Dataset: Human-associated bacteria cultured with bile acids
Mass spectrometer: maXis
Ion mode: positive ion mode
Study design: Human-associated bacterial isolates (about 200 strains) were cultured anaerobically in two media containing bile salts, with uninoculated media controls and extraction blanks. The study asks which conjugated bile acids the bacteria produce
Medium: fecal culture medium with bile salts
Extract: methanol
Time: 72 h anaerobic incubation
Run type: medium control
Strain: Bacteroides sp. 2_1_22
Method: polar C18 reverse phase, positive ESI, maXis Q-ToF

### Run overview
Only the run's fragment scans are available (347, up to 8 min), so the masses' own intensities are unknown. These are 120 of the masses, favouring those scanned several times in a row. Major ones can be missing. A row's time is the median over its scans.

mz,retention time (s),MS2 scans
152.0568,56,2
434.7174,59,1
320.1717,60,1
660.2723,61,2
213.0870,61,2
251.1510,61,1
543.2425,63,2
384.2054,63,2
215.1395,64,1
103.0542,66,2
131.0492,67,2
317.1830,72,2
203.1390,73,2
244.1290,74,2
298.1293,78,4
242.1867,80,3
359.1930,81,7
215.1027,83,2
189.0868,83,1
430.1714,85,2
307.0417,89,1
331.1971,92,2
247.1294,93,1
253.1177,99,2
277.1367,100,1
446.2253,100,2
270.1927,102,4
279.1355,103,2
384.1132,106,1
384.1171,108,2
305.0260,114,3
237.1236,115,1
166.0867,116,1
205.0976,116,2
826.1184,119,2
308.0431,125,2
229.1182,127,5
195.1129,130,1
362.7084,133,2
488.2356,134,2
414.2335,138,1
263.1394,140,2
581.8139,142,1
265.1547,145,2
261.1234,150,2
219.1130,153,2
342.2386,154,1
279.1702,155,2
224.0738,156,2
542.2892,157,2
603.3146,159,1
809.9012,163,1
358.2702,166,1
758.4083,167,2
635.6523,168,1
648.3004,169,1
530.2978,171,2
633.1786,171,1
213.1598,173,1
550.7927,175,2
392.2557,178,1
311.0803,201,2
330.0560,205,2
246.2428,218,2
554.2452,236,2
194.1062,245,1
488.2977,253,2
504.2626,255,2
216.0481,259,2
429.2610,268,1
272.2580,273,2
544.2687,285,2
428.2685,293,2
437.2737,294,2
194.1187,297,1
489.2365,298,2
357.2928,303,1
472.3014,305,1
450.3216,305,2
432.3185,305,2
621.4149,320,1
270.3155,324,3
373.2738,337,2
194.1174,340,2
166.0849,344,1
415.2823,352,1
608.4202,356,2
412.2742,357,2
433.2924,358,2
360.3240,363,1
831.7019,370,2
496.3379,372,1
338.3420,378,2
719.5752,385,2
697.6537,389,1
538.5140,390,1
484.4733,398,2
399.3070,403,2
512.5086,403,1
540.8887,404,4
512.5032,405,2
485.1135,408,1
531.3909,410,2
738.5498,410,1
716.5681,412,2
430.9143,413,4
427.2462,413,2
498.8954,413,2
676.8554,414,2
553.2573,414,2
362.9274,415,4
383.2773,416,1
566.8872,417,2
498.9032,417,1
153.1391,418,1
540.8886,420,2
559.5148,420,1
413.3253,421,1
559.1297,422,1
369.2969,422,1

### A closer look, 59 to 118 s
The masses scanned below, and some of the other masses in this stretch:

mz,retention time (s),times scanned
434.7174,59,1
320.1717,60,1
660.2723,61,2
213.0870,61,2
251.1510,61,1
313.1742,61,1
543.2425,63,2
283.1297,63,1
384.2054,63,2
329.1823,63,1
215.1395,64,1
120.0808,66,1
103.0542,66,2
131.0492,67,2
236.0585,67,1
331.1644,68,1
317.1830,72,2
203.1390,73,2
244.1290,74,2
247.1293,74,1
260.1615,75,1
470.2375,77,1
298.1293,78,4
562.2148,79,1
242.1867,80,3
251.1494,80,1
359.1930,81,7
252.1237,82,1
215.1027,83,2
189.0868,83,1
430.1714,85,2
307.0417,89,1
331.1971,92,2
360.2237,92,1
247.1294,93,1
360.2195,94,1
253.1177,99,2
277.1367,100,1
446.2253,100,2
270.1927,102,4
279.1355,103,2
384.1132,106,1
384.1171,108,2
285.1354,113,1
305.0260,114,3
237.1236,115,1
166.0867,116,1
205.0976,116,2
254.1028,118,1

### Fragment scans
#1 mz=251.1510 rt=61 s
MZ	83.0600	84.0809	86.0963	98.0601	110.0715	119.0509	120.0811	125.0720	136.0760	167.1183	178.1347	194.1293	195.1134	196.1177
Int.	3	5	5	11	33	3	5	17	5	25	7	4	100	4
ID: Ion C12H19N4O2+, likely [M+H]+ of C12H18N4O2; structure open. Estimated probability 0.76. Class: Carboxylic acids and derivatives. A better scan would help confirm this.
Structure candidates for C12H18N4O2 [M+H]+, most likely first: Cyclo(histidyl-leucyl), CC(C)CC1NC(=O)C(Cc2cnc[nH]2)NC1=O, p=30%; something else, p=70%
Peak formulas, by exact mass: 84.0809 = C5H10N+; 86.0963 = C5H12N+; 98.0601 = C5H8NO+; 110.0715 = C5H8N3+; 120.0811 = C8H10N+; 136.0760 = C8H10NO+; 167.1183 = C9H15N2O+ (loss of C3H4N2O); 178.1347 = C10H16N3+ (loss of C2H3NO2); 195.1134 = C10H15N2O2+ (loss of C2H4N2)

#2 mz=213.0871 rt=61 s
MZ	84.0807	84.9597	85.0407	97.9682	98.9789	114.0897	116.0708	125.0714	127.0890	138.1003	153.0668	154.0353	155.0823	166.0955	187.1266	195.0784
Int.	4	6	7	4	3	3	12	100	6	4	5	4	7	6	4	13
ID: Ion C9H13N2O4+, likely [M+H]+ of C9H12N2O4; structure open. Estimated probability 0.78.
Structure candidates for C9H12N2O4 [M+H]+, most likely first: O=C(O)CC1NC(=O)C2CCCN2C1=O, p=14%; something else, p=86%
Peak formulas, by exact mass: 116.0708 = C5H10NO2+ (loss of C4H3NO2); 125.0714 = C6H9N2O+ (loss of C3H4O3); 155.0823 = C7H11N2O2+ (loss of C2H2O2)

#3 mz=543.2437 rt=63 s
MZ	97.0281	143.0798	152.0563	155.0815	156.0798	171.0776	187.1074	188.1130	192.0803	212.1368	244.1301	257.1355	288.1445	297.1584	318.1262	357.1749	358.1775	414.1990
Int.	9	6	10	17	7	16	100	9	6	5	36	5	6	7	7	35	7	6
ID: Best ion formula, uncertain: C22H35N6O10+. A better scan would help confirm this. Estimated probability 0.70.
Peak formulas, by exact mass: 97.0281 = C5H5O2+; 155.0815 = C7H11N2O2+; 156.0798 = C11H10N+; 187.1074 = C8H15N2O3+; 192.0803 = C14H10N+; 244.1301 = C10H18N3O4+; 318.1262 = C7H20N5O9+; 414.1990 = C17H28N5O7+

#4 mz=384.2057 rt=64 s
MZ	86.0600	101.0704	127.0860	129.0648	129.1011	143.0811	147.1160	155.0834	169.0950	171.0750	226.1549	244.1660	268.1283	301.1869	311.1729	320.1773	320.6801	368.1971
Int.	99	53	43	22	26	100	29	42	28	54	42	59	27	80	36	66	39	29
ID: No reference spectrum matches. No formula scored well. Fragments with one fitting formula: 147.1160 C11H15+, 143.0811 C6H11N2O2+, 101.0704 C4H9N2O+, 86.0600 C4H8NO+.

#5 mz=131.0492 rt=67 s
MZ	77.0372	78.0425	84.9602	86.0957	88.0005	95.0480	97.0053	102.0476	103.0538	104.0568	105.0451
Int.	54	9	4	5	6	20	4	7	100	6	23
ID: The ion is C9H7O+. A better scan would help confirm this. Estimated probability 0.98.
Peak formulas, by exact mass: 103.0538 = C8H7+ (loss of CO)

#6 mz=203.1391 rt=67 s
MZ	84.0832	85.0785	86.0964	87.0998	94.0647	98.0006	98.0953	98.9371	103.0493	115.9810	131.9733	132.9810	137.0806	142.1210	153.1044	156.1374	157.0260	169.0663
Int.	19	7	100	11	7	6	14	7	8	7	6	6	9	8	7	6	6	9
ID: Ion C9H19N2O3+, likely [M+H]+ of C9H18N2O3; structure open. Estimated probability 0.77.
Peak formulas, by exact mass: 86.0964 = C5H12N+; 94.0647 = C6H8N+; 103.0493 = C3H7N2O2+

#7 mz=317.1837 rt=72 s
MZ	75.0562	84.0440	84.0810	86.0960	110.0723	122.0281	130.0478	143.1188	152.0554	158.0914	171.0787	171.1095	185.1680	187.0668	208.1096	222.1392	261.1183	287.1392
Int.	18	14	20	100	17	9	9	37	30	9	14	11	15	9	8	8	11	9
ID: Best ion formula, uncertain: C13H25N4O5+. A better scan would help confirm this. Estimated probability 0.65.
Structure candidates for C13H24N4O5 [M+H]+, most likely first: Gly-Leu-Gln, CC(C)CC(NC(=O)CN)C(=O)NC(CCC(N)=O)C(=O)O, p=9%; Gly-Ile-Gln, CCC(C)C(NC(=O)CN)C(=O)NC(CCC(N)=O)C(=O)O, p=6%; something else, p=85%
Peak formulas, by exact mass: 75.0562 = C2H7N2O+; 84.0440 = C4H6NO+; 84.0810 = C5H10N+; 86.0960 = C5H12N+; 143.1188 = C7H15N2O+; 152.0554 = C4H10NO5+; 158.0914 = C6H12N3O2+; 171.0787 = C10H9N3+•; 261.1183 = C9H17N4O5+ (loss of C4H8)

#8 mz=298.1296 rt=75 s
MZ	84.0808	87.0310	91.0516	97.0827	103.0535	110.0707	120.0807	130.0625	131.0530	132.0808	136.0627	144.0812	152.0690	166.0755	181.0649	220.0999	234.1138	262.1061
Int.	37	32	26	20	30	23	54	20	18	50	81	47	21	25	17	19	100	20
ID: Ion C14H20NO6+, likely [M+H]+ of C14H19NO6; structure open. A better scan would help confirm this. Estimated probability 0.88.
Structure candidates for C14H19NO6 [M+H]+, most likely first: O=C(O)C(Cc1ccccc1)NCC(=O)C(O)C(O)CO, p=16%; O=C(O)C(Cc1ccccc1)NCC1(O)OCC(O)C1O, p=12%; something else, p=72%
Peak formulas, by exact mass: 84.0808 = C5H10N+; 103.0535 = C8H7+; 120.0807 = C8H10N+; 132.0808 = C9H10N+; 144.0812 = C10H10N+; 181.0649 = C13H9O+; 234.1138 = C13H16NO3+ (loss of CH2O2 + H2O); 262.1061 = C14H16NO4+ (loss of 2 H2O)

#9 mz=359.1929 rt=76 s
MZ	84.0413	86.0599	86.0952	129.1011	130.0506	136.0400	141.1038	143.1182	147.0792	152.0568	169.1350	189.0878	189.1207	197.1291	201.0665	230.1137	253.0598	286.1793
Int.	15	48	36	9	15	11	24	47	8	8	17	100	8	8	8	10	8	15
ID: Best ion formula, uncertain: C15H27N4O6+. A better scan would help confirm this. Estimated probability 0.78.
Structure candidates for C15H26N4O6 [M+H]+, most likely first: CCC(C)C(NC(=O)CNC(=O)CNC(=O)C(C)NC(C)=O)C(=O)O (in silico), p=8%; COC(=O)C(C)NC(=O)C(C)NC(=O)C(C)NC(=O)C(C)NC(C)=O, p=3%; something else, p=89%
Peak formulas, by exact mass: 86.0599 = C4H8NO+; 130.0506 = C5H8NO3+; 136.0400 = C7H6NO2+; 143.1182 = C7H15N2O+; 189.0878 = C7H13N2O4+; 197.1291 = C10H17N2O2+; 230.1137 = C9H16N3O4+

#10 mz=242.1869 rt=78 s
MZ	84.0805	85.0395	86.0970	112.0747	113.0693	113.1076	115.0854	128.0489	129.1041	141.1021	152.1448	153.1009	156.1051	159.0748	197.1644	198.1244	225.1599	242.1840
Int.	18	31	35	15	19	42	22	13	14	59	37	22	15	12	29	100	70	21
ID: Best ion formula, uncertain: C12H24N3O2+. Estimated probability 0.69.
Structure candidates for C12H23N3O2 [M+H]+, most likely first: 3-(4-aminobutyl)-6-(2-methylpropyl)piperazine-2,5-dione, CC(C)CC1NC(=O)C(CCCCN)NC1=O, p=32%; 3-(4-aminobutyl)-6-[(2S)-butan-2-yl]piperazine-2,5-dione, CCC(C)C1NC(=O)C(CCCCN)NC1=O (in silico), p=5%; something else, p=63%
Peak formulas, by exact mass: 84.0805 = C5H10N+; 85.0395 = C3H5N2O+; 86.0970 = C5H12N+; 112.0747 = C6H10NO+; 113.1076 = C6H13N2+; 128.0489 = C9H6N+; 141.1021 = C7H13N2O+; 197.1644 = C11H21N2O+ (loss of CH3NO); 198.1244 = C9H16N3O2+ (loss of C3H8); 225.1599 = C12H21N2O2+ (loss of NH3); 242.1840 = C12H24N3O2+ precursor

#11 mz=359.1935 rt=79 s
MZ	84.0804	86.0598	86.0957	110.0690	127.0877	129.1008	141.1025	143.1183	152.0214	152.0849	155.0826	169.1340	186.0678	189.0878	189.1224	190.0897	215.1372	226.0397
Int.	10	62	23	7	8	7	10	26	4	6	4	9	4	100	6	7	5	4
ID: Ion C15H27N4O6+, likely [M+H]+ of C15H26N4O6; structure open. Estimated probability 0.90. Class: Carboxylic acids and derivatives. A better scan would help confirm this.
Structure candidates for C15H26N4O6 [M+H]+, most likely first: CC(C)CC(NC(=O)CN)C(=O)N1CC(O)CC1C(=O)NCC(=O)O (in silico), p=8%; CCC(C)C(NC(=O)CN)C(=O)N1CC(O)CC1C(=O)NCC(=O)O (in silico), p=3%; something else, p=89%
Peak formulas, by exact mass: 84.0804 = C5H10N+; 86.0598 = C4H8NO+; 86.0957 = C5H12N+; 141.1025 = C7H13N2O+; 143.1183 = C7H15N2O+; 169.1340 = C9H17N2O+; 189.0878 = C7H13N2O4+; 189.1224 = C8H17N2O3+

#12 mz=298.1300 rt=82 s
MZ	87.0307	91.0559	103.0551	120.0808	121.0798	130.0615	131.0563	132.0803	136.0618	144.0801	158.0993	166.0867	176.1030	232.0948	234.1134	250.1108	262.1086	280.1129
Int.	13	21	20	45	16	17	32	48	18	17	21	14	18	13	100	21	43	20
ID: Ion C14H20NO6+, likely [M+H]+ of C14H19NO6; structure open. Estimated probability 0.87. Class: Carboxylic acids and derivatives.
Structure candidates for C14H19NO6 [M+H]+, most likely first: O=C(O)C(Cc1ccccc1)NCC(=O)C(O)C(O)CO, p=11%; O=C(O)C(Cc1ccccc1)NCC1(O)OCC(O)C1O, p=9%; O=CC(NC(Cc1ccccc1)C(=O)O)C(O)C(O)CO (in silico), p=5%; something else, p=75%
Peak formulas, by exact mass: 103.0551 = C8H7+; 120.0808 = C8H10N+; 132.0803 = C9H10N+; 144.0801 = C10H10N+; 166.0867 = C9H12NO2+; 234.1134 = C13H16NO3+ (loss of CH2O2 + H2O); 262.1086 = C14H16NO4+ (loss of 2 H2O)

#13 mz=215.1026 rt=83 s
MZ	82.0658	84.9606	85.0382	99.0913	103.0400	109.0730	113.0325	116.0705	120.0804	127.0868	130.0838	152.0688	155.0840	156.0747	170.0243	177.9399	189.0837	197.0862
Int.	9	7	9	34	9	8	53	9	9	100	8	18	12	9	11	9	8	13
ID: Ion C9H15N2O4+, likely [M+H]+ of C9H14N2O4; structure open. Estimated probability 0.74. Class: Carboxylic acids and derivatives.
Structure candidates for C9H14N2O4 [M+H]+, most likely first: Cairomycin A, CC(C)C1NC(=O)C(CC(=O)O)NC1=O, p=4%; 2-(3,6-dioxo-5-propylpiperazin-2-yl)acetic acid, CCCC1NC(=O)C(CC(=O)O)NC1=O, p=4%; CC1NC(=O)C(C(C)CC(=O)O)NC1=O (in silico), p=4%; something else, p=88%
Peak formulas, by exact mass: 82.0658 = C5H8N+; 99.0913 = C5H11N2+; 116.0705 = C5H10NO2+ (loss of C4H5NO2); 120.0804 = C8H10N+ (loss of CH5NO4); 127.0868 = C6H11N2O+ (loss of C3H4O3)

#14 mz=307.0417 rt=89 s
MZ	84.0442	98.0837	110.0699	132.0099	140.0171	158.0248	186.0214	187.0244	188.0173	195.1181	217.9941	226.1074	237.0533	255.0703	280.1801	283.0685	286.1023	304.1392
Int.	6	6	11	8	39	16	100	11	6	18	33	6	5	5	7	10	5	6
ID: Best ion formula, uncertain: C10H15N2O5S2+. Estimated probability 0.57.
Peak formulas, by exact mass: 84.0442 = C4H6NO+; 140.0171 = C6H6NOS+; 186.0214 = C7H8NO3S+; 217.9941 = C7H8NO3S2+ (loss of C3H7NO2); 237.0533 = C7H13N2O5S+ (loss of C3H2S)

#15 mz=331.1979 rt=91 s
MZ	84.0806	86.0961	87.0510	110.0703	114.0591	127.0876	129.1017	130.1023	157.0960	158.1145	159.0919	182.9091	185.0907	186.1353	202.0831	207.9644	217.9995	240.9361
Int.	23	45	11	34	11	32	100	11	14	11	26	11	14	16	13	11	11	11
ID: Ion C14H27N4O5+, likely [M+H]+ of C14H26N4O5; structure open. A better scan would help confirm this. Estimated probability 0.86.
Peak formulas, by exact mass: 84.0806 = C5H10N+; 86.0961 = C5H12N+; 110.0703 = C5H8N3+; 129.1017 = C6H13N2O+; 159.0919 = C10H11N2+; 202.0831 = C7H12N3O4+

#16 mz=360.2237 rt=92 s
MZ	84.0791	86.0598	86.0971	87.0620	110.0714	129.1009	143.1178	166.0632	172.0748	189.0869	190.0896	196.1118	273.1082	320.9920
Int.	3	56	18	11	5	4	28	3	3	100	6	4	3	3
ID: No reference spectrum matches. No formula scored well. Fragments with one fitting formula: 86.0971 C5H12N+, 86.0598 C4H8NO+. Commonly read as 86.0971 (leucine or isoleucine immonium), though other structures fit.

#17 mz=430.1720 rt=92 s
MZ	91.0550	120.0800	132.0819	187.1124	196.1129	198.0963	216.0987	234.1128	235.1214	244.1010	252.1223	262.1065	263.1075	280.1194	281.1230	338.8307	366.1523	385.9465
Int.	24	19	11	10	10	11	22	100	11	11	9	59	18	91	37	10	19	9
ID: Ion C19H28NO10+, likely [M+H]+ of C19H27NO10; structure open. Estimated probability 0.86.
Peak formulas, by exact mass: 91.0550 = C7H7+; 120.0800 = C8H10N+; 187.1124 = C13H15O+; 196.1129 = C14H14N+; 198.0963 = C6H16NO6+; 234.1128 = C13H16NO3+; 235.1214 = C13H17NO3+•; 252.1223 = C13H18NO4+; 262.1065 = C14H16NO4+; 280.1194 = C14H18NO5+

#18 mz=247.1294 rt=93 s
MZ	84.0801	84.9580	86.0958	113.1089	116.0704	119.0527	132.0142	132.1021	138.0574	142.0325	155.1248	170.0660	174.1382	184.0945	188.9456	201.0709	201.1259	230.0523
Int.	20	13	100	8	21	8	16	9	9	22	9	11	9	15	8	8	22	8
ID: Ion C10H19N2O5+, likely [M+H]+ of C10H18N2O5; structure open. Estimated probability 0.78. Class: Carboxylic acids and derivatives.
Peak formulas, by exact mass: 84.0801 = C5H10N+; 86.0958 = C5H12N+; 116.0704 = C5H10NO2+; 132.1021 = C6H14NO2+

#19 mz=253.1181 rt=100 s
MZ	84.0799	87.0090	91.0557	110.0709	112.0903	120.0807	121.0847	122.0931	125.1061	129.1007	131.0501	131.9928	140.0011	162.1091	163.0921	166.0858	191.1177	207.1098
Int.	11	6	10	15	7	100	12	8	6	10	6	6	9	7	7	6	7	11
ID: Ion C12H17N2O4+, likely [M+H]+ of C12H16N2O4; structure open. Estimated probability 0.81. Class: Carboxylic acids and derivatives.
Peak formulas, by exact mass: 84.0799 = C5H10N+; 120.0807 = C8H10N+; 166.0858 = C9H12NO2+ (loss of C3H5NO2); 191.1177 = C11H15N2O+ (loss of CH2O3)

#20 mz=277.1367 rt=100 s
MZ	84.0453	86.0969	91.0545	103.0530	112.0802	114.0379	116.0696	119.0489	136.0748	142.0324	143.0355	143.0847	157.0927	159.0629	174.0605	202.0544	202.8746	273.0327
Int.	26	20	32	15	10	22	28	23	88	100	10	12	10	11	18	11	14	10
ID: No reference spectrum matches. Tentative formulas, best first: C15H21N2OS+ 0.57. Top candidate: [M+H]+ of C15H20N2OS. If C15H21N2OS+: assigned ions: 143.0847 C11H11+, 142.0324 C6H8NOS+, 136.0748 C8H10NO+, 119.0489 C8H7O+, 114.0379 C5H8NS+, 91.0545 C7H7+, 86.0969 C5H12N+, 84.0453 C4H6NO+.

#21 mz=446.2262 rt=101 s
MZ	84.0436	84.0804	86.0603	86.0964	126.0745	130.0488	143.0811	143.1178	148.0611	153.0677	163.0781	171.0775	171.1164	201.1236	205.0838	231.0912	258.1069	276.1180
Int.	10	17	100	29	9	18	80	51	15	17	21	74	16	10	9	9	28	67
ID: Ion C18H32N5O8+, likely [M+H]+ of C18H31N5O8; structure open. A better scan would help confirm this. Estimated probability 0.75.
Peak formulas, by exact mass: 84.0436 = C4H6NO+; 84.0804 = C5H10N+; 86.0603 = C4H8NO+; 86.0964 = C5H12N+; 143.0811 = C6H11N2O2+; 143.1178 = C7H15N2O+; 171.1164 = C13H15+; 201.1236 = C9H17N2O3+; 231.0912 = C16H11N2+; 258.1069 = C10H16N3O5+; 276.1180 = C10H18N3O6+

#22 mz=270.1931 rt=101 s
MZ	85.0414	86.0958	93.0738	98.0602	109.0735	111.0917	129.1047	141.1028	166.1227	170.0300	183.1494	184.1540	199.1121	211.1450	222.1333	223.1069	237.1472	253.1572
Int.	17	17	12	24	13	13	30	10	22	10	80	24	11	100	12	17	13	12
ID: Best ion formula, uncertain: C12H24N5O2+. Estimated probability 0.56.
Structure candidates for C12H23N5O2 [M+H]+, most likely first: cyclo(L-Leu-Arg), CC(C)CC1NC(=O)C(CCCNC(=N)N)NC1=O, p=39%; something else, p=61%
Peak formulas, by exact mass: 86.0958 = C5H12N+; 98.0602 = C5H8NO+; 111.0917 = C6H11N2+; 141.1028 = C7H13N2O+; 166.1227 = C10H16NO+; 183.1494 = C10H19N2O+ (loss of C2H5N3O); 211.1450 = C11H19N2O2+ (loss of CH5N3); 237.1472 = C12H19N3O2+•

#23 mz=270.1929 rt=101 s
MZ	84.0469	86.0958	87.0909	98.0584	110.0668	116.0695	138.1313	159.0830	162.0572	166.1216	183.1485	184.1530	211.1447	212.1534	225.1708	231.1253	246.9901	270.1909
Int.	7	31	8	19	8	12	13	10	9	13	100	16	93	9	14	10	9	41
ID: Best ion formula, uncertain: C12H24N5O2+. Estimated probability 0.58.
Structure candidates for C12H23N5O2 [M+H]+, most likely first: cyclo(L-Leu-Arg), CC(C)CC1NC(=O)C(CCCNC(=N)N)NC1=O, p=39%; something else, p=61%
Peak formulas, by exact mass: 86.0958 = C5H12N+; 87.0909 = C4H11N2+; 183.1485 = C10H19N2O+ (loss of C2H5N3O); 211.1447 = C11H19N2O2+ (loss of CH5N3); 225.1708 = C11H21N4O+ (loss of CH3NO); 270.1909 = C12H24N5O2+ precursor

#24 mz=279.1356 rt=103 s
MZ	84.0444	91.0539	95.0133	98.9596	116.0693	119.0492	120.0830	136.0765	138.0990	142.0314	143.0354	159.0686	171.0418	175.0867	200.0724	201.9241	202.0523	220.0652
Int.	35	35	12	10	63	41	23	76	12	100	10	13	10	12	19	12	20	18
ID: Best ion formula, uncertain: C14H19N2O4+. A better scan would help confirm this.

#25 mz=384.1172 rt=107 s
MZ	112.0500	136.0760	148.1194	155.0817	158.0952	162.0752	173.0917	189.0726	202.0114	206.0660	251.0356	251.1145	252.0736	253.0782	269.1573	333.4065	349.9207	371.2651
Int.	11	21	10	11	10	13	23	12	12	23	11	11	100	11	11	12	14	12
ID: [M+H]+ of C14H17N5O8; best candidate, uncertain: S-N6-succinyladenosine, O=C(O)CC(Nc1ncnc2c1ncn2C1OC(CO)C(O)C1O)C(=O)O. A better scan would help confirm this. Estimated probability 0.54.
Structure candidates for C14H17N5O8 [M+H]+, most likely first: S-N6-succinyladenosine, O=C(O)CC(Nc1ncnc2c1ncn2C1OC(CO)C(O)C1O)C(=O)O, p=54%; something else, p=46%
Peak formulas, by exact mass: 112.0500 = C4H6N3O+; 136.0760 = C8H10NO+; 155.0817 = C7H11N2O2+; 162.0752 = C6H12NO4+; 173.0917 = C7H13N2O3+; 251.1145 = C11H15N4O3+; 252.0736 = C9H10N5O4+

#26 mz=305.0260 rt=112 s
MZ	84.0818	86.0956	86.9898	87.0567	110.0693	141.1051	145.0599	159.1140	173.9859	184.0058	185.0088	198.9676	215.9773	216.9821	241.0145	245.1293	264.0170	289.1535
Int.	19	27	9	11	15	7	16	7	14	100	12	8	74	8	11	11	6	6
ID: Best ion formula, uncertain: C10H13N2O5S2+. Estimated probability 0.58.
Structure candidates for C10H12N2O5S2 [M+H]+, most likely first: 2-[(4-sulfamoylbenzoyl)amino]-3-sulfanylpropanoic acid, NS(=O)(=O)c1ccc(C(=O)NC(CS)C(=O)O)cc1, p=43%; something else, p=57%
Peak formulas, by exact mass: 86.9898 = C3H3OS+; 145.0599 = C5H9N2O3+; 173.9859 = C5H4NO4S+; 184.0058 = C7H6NO3S+; 215.9773 = C7H6NO3S2+ (loss of C3H7NO2)

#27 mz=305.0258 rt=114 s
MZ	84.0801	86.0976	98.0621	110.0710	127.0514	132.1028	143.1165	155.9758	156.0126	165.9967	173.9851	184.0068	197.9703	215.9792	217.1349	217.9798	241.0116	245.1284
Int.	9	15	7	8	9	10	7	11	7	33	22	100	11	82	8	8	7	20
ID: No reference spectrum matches. No formula scored well. Fragments with one fitting formula: 84.0801 C5H10N+.

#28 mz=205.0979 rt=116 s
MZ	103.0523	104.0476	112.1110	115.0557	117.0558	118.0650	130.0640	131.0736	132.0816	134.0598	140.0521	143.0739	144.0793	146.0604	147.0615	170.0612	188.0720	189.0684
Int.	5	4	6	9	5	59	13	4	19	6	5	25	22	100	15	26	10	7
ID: The ion is C11H13N2O2+. A better scan would help confirm this. Estimated probability 0.90.
Structure candidates for C11H12N2O2 [M+H]+, most likely first: Tryptophan, NC(Cc1c[nH]c2ccccc12)C(=O)O, p=19%; something else, p=81%
Peak formulas, by exact mass: 118.0650 = C8H8N+ (loss of C3H5NO2); 132.0816 = C9H10N+ (loss of C2H3NO2); 134.0598 = C8H8NO+ (loss of C3H5NO); 146.0604 = C9H8NO+ (loss of C2H5NO)

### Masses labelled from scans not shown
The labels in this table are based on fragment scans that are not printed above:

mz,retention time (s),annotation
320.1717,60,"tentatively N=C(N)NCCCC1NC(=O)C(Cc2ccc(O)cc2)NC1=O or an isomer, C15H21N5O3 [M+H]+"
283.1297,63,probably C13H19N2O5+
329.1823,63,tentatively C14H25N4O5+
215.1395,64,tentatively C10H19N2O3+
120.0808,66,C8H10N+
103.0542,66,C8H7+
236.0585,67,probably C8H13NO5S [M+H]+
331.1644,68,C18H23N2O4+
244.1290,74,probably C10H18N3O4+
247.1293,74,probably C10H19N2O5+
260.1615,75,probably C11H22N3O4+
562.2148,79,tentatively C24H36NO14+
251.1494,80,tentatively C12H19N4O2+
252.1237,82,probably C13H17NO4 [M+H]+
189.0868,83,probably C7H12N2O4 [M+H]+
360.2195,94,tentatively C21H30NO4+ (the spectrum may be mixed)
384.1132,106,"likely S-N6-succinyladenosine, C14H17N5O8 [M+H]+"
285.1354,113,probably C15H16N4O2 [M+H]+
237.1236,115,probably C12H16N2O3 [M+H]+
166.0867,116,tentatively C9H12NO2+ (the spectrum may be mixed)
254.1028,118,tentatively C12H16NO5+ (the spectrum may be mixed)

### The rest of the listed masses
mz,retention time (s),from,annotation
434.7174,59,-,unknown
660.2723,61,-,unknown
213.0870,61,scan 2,probably C9H12N2O4 [M+H]+
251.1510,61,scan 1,probably C12H18N4O2 [M+H]+
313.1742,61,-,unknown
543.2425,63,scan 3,tentatively C22H35N6O10+
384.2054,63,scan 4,unknown
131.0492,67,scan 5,probably C9H7O+
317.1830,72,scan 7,tentatively C13H25N4O5+
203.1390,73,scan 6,probably C9H18N2O3 [M+H]+
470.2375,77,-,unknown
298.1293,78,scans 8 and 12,probably C14H19NO6 [M+H]+
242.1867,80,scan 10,tentatively C12H24N3O2+
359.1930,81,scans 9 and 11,probably C15H26N4O6 [M+H]+
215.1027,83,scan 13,probably C9H14N2O4 [M+H]+
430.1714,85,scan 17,probably C19H27NO10 [M+H]+
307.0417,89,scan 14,tentatively C10H15N2O5S2+
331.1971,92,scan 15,probably C14H26N4O5 [M+H]+
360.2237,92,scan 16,unknown
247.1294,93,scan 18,probably C10H18N2O5 [M+H]+
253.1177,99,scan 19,probably C12H16N2O4 [M+H]+
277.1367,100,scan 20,unknown
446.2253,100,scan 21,probably C18H31N5O8 [M+H]+
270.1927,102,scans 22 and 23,tentatively C12H24N5O2+
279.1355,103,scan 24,tentatively C14H19N2O4+
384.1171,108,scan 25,"tentatively S-N6-succinyladenosine, C14H17N5O8 [M+H]+"
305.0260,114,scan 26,tentatively C10H13N2O5S2+
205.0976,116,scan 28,probably C11H13N2O2+